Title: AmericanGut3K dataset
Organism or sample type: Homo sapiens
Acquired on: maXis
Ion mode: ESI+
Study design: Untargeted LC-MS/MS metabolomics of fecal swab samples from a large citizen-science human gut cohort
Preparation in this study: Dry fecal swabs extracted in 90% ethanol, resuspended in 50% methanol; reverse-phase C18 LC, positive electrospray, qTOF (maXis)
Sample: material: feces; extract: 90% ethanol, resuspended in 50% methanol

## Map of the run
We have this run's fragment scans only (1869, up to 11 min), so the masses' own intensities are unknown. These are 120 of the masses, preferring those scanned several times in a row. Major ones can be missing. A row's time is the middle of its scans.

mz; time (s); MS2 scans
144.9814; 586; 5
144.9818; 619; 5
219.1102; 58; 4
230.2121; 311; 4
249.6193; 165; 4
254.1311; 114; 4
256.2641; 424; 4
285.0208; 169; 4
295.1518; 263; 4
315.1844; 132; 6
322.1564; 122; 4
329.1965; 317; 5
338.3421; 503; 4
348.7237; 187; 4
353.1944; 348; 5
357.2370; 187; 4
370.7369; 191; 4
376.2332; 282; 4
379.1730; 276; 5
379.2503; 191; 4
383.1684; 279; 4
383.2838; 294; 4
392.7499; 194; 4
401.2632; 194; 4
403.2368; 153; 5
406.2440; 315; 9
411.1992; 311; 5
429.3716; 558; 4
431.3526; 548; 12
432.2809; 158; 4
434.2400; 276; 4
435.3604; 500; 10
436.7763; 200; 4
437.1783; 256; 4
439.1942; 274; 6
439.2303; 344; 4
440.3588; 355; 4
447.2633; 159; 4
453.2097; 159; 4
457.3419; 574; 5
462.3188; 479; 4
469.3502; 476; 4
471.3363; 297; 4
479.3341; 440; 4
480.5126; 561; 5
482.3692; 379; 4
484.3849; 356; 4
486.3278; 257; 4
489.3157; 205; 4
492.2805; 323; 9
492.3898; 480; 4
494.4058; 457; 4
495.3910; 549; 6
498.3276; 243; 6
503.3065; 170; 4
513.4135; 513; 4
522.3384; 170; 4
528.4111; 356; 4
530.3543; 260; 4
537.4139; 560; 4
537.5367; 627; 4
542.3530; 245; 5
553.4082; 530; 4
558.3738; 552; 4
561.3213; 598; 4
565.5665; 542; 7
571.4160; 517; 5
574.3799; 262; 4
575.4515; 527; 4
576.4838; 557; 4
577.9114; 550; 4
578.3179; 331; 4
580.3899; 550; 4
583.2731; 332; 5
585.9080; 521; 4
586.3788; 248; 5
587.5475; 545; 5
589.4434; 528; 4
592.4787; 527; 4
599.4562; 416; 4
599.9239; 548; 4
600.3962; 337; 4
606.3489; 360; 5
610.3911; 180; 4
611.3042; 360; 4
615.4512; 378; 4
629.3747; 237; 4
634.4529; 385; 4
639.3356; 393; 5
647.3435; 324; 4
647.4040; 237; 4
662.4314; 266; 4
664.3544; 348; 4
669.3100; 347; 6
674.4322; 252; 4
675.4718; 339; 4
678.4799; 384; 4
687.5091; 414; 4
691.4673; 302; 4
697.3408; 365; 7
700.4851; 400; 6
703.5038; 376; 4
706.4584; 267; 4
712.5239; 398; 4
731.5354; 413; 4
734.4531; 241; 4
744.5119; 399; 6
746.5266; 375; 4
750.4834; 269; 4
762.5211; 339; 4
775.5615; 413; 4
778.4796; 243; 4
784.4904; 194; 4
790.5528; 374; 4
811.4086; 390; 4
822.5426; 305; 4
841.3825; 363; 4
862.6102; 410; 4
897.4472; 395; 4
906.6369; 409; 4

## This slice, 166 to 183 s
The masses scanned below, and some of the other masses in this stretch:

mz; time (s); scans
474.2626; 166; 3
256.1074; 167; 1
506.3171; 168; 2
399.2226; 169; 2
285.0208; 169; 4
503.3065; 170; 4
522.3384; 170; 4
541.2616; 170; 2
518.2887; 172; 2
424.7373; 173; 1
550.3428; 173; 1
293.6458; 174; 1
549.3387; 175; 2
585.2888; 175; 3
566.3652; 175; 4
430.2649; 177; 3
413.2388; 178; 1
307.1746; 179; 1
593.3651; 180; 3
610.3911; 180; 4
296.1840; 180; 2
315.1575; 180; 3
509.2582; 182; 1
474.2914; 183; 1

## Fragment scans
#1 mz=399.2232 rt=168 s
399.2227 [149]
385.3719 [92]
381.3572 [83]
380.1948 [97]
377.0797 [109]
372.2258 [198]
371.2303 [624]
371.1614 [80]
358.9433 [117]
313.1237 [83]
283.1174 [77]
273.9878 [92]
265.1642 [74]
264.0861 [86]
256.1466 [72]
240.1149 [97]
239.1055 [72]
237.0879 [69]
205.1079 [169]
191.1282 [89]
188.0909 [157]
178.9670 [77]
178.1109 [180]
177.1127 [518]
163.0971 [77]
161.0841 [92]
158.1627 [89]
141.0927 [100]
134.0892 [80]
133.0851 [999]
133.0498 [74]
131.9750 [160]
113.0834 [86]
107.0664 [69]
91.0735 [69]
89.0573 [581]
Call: C17H35O10+; most likely C17H34O10 as [M+H]+. No structure assigned.

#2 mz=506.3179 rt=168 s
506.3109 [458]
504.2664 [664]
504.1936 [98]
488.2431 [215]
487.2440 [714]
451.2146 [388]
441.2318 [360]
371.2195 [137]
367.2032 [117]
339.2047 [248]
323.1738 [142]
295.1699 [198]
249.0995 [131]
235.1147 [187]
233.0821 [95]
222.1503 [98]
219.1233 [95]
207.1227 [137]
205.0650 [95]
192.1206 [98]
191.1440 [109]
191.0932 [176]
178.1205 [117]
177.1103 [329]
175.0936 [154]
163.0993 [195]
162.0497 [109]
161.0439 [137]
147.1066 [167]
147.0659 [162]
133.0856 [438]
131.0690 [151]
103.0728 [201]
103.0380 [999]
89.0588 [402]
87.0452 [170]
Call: Ion formula probably C21H48NO12+. A better scan would help confirm this.

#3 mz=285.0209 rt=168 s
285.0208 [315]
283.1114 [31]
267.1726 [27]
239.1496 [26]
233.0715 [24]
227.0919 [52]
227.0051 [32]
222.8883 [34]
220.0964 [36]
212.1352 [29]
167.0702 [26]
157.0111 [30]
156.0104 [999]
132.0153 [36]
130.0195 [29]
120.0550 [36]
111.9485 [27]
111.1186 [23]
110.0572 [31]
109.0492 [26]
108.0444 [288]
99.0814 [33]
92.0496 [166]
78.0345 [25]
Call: [M+H]+ of C10H9ClN4O2S; probably Sulfachloropyridazine, Nc1ccc(S(=O)(=O)Nc2ccc(Cl)nn2)cc1 or a near isomer. A better scan would help confirm this. Confidence 0.82.
Annotated peaks: 92.0496: C6H6N+; 108.0444: C6H6NO+; 156.0104: C6H6NO2S+; 285.0208: C10H10ClN4O2S+ precursor

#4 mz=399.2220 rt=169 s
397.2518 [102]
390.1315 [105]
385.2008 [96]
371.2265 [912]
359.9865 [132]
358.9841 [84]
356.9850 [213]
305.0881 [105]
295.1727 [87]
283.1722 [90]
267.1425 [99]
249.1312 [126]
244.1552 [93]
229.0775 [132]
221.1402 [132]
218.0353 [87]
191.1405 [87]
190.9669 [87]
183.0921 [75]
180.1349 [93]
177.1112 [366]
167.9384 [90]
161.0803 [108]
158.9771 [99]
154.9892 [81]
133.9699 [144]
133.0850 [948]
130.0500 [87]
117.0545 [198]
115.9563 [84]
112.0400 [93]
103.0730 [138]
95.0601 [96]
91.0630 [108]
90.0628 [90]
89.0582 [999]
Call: Ion formula probably C17H35O10+. Confidence 0.64.
Candidates for C17H34O10 [M+H]+, with the chance of each: 0.38 O=C(O)CCOCCOCCOCCOCCOCCOCCOCCO; 0.04 COC(=O)COCCOCCOCCOCCOCCOCCOCCO; 0.58 not listed
Annotated peaks: 117.0545: C5H9O3+; 161.0803: C7H13O4+; 249.1312: C11H21O6+; 267.1425: C11H23O7+; 295.1727: C13H27O7+; 371.2265: C16H35O9+

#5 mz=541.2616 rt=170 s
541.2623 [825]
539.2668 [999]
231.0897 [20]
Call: Ion formula probably C22H46KO12+. Another ion of the same compound would help confirm this.

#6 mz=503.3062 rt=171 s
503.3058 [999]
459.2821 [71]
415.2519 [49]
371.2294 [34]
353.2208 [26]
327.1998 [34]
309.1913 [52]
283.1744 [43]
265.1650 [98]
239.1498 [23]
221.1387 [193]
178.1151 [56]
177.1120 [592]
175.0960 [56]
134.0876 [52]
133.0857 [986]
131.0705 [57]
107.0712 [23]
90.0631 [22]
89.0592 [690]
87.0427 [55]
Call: Putatively undecaethylene glycol (C22H46O12, [M+H]+): OCCOCCOCCOCCOCCOCCOCCOCCOCCOCCOCCO.
Annotated peaks: 89.0592: C4H9O2+; 131.0705: C6H11O3+; 175.0960: C8H15O4+; 221.1387: C10H21O5+; 239.1498: C10H23O6+; 265.1650: C12H25O6+; 283.1744: C12H27O7+; 327.1998: C14H31O8+; 503.3058: C22H47O12+ precursor

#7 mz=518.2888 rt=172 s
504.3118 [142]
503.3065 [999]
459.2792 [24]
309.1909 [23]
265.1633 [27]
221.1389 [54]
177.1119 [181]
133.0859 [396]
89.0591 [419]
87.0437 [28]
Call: Low-mass fragments fit 89.0591 C4H9O2+.

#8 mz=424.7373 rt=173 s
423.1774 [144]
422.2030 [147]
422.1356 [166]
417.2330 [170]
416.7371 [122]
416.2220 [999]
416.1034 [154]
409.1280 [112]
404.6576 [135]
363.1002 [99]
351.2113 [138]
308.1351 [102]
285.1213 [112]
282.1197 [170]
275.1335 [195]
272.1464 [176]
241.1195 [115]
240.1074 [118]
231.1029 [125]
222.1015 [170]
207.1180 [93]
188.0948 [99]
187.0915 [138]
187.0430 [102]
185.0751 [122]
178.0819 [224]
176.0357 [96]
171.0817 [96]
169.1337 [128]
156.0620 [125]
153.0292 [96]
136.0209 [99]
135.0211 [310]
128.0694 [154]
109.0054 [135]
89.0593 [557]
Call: Low-mass fragments fit 169.1337 C9H17N2O+, 153.0292 C6H5N2O3+, 89.0593 C4H9O2+.

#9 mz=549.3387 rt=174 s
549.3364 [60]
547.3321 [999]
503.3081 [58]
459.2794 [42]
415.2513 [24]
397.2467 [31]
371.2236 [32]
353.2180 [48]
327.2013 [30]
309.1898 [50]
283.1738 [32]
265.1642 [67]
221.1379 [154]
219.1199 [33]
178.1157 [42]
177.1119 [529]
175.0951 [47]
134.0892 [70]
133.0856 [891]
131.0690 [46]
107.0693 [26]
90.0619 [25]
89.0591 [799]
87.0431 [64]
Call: Ion formula probably C24H51O13+. The selected precursor is its M+2 isotope peak. Confidence 0.51.

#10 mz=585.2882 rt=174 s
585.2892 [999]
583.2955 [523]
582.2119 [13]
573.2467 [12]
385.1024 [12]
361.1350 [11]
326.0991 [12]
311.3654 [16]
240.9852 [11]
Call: Ion formula probably C24H50KO13+. A better scan would help confirm this.

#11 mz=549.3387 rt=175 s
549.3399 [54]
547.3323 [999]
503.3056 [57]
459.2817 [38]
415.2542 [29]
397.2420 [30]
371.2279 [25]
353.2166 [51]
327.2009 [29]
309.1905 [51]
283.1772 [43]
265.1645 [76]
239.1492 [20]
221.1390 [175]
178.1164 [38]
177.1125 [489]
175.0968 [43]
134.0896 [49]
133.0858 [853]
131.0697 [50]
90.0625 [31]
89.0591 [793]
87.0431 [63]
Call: Low-mass fragments fit 89.0591 C4H9O2+, 87.0431 C4H7O2+.

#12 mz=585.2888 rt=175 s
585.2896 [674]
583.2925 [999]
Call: Ion formula probably C24H50KO13+. A better scan would help confirm this. Much of the strong signal is not assigned to this ion.

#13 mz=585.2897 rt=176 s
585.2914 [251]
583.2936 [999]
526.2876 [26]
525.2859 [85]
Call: Ion formula probably C24H50KO13+. A better scan would help confirm this. Much of the strong signal is not assigned to this ion.

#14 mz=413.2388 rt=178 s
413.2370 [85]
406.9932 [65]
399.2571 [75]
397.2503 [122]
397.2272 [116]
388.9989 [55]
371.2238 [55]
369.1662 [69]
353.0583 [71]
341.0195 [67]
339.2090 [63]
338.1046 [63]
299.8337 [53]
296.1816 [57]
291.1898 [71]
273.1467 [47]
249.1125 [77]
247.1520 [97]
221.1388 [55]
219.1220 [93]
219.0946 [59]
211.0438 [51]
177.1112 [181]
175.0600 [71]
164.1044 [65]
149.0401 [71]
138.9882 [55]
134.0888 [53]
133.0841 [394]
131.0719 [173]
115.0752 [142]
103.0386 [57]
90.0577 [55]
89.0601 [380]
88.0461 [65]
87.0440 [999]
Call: Ion formula probably C18H37O10+. Confidence 0.54.
Annotated peaks: 87.0440: C4H7O2+; 89.0601: C4H9O2+; 103.0386: C4H7O3+; 115.0752: C6H11O2+; 175.0600: C7H11O5+; 211.0438: C6H11O8+; 219.1220: C10H19O5+; 221.1388: C10H21O5+; 247.1520: C12H23O5+; 413.2370: C18H37O10+ precursor

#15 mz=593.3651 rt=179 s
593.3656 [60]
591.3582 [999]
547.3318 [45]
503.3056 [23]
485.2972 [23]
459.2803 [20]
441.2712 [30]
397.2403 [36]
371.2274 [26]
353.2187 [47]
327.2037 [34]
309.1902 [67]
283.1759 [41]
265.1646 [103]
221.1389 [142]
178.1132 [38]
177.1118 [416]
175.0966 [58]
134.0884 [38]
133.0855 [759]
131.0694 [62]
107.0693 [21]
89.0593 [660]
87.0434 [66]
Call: Low-mass fragments fit 89.0593 C4H9O2+, 87.0434 C4H7O2+.

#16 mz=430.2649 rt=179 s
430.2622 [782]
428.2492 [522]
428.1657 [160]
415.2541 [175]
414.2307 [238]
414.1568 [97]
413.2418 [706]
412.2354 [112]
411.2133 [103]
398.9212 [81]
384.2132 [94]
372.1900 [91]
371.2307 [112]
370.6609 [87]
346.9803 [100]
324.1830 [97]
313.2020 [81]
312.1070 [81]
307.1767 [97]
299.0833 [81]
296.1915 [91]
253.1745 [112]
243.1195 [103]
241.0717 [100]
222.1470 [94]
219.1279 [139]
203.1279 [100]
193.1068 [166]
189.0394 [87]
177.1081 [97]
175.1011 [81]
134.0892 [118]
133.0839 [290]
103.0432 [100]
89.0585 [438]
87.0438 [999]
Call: Ion formula C18H40NO10+; adduct and structure open. A better scan would help confirm this.

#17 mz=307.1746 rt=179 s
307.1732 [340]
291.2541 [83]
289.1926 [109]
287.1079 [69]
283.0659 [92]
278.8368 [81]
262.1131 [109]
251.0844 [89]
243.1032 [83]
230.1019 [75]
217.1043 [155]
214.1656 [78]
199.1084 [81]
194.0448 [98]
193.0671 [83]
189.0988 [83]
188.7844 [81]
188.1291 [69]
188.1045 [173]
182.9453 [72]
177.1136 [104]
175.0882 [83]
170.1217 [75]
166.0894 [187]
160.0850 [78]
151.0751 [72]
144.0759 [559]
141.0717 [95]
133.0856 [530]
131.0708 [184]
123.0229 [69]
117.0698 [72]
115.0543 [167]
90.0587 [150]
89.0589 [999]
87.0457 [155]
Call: Low-mass fragments fit 144.0759 C5H10N3O2+, 131.0708 C6H11O3+, 115.0543 C9H7+, 89.0589 C4H9O2+.

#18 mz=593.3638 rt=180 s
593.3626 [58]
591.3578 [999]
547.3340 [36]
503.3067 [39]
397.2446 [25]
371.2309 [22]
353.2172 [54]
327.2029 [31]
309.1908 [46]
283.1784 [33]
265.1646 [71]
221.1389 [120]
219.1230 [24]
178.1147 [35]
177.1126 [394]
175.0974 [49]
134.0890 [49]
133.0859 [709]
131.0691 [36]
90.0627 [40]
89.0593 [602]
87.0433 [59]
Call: Low-mass fragments fit 89.0593 C4H9O2+, 87.0433 C4H7O2+.

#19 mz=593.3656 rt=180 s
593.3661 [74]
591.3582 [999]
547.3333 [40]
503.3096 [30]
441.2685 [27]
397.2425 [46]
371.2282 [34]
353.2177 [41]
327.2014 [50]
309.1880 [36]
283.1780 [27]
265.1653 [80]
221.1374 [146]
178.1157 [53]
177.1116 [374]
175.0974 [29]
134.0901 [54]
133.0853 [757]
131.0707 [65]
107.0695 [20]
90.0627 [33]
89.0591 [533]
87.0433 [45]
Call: Low-mass fragments fit 131.0707 C6H11O3+, 89.0591 C4H9O2+.

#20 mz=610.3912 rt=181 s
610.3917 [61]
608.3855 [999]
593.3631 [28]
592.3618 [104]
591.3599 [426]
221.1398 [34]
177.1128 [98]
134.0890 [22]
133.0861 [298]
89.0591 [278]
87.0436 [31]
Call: Low-mass fragments fit 89.0591 C4H9O2+.

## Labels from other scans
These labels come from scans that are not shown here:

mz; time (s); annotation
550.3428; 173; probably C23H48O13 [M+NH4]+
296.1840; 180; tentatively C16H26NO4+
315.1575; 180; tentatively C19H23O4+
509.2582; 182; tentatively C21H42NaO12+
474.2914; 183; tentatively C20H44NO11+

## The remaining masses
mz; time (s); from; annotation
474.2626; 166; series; probably a PEG-type polymer or detergent, in a series with steps of C2H4O
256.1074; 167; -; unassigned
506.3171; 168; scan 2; tentatively C21H48NO12+
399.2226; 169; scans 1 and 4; probably C17H34O10 [M+H]+
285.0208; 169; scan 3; likely Sulfachloropyridazine or an isomer, C10H9ClN4O2S [M+H]+, often an added standard
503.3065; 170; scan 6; putatively undecaethylene glycol, C22H46O12 [M+H]+, usually a lab contaminant
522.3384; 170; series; probably a PEG-type polymer or detergent, in a series with steps of C2H4O
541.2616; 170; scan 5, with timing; probably [M+K]+ of the molecule that gives 503.3065 (putatively undecaethylene glycol), usually a lab contaminant
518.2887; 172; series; probably a PEG-type polymer or detergent, in a series with steps of C2H4O
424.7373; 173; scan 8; unassigned
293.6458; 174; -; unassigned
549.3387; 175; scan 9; perhaps an isotope peak of C24H51O13+
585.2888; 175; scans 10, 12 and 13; tentatively C24H50KO13+
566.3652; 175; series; probably a PEG-type polymer or detergent, in a series with steps of C2H4O
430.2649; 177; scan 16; probably C18H40NO10+
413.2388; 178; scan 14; tentatively C18H37O10+
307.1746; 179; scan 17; unassigned
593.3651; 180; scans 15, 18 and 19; unassigned
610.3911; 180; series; probably a PEG-type polymer or detergent, in a series with steps of C2H4O

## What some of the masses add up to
- At 170 s, 2 masses probably come from one molecule, putatively undecaethylene glycol (C22H46O12), usually a lab contaminant: 503.3065 [M+H]+ and 541.2616 [M+K]+.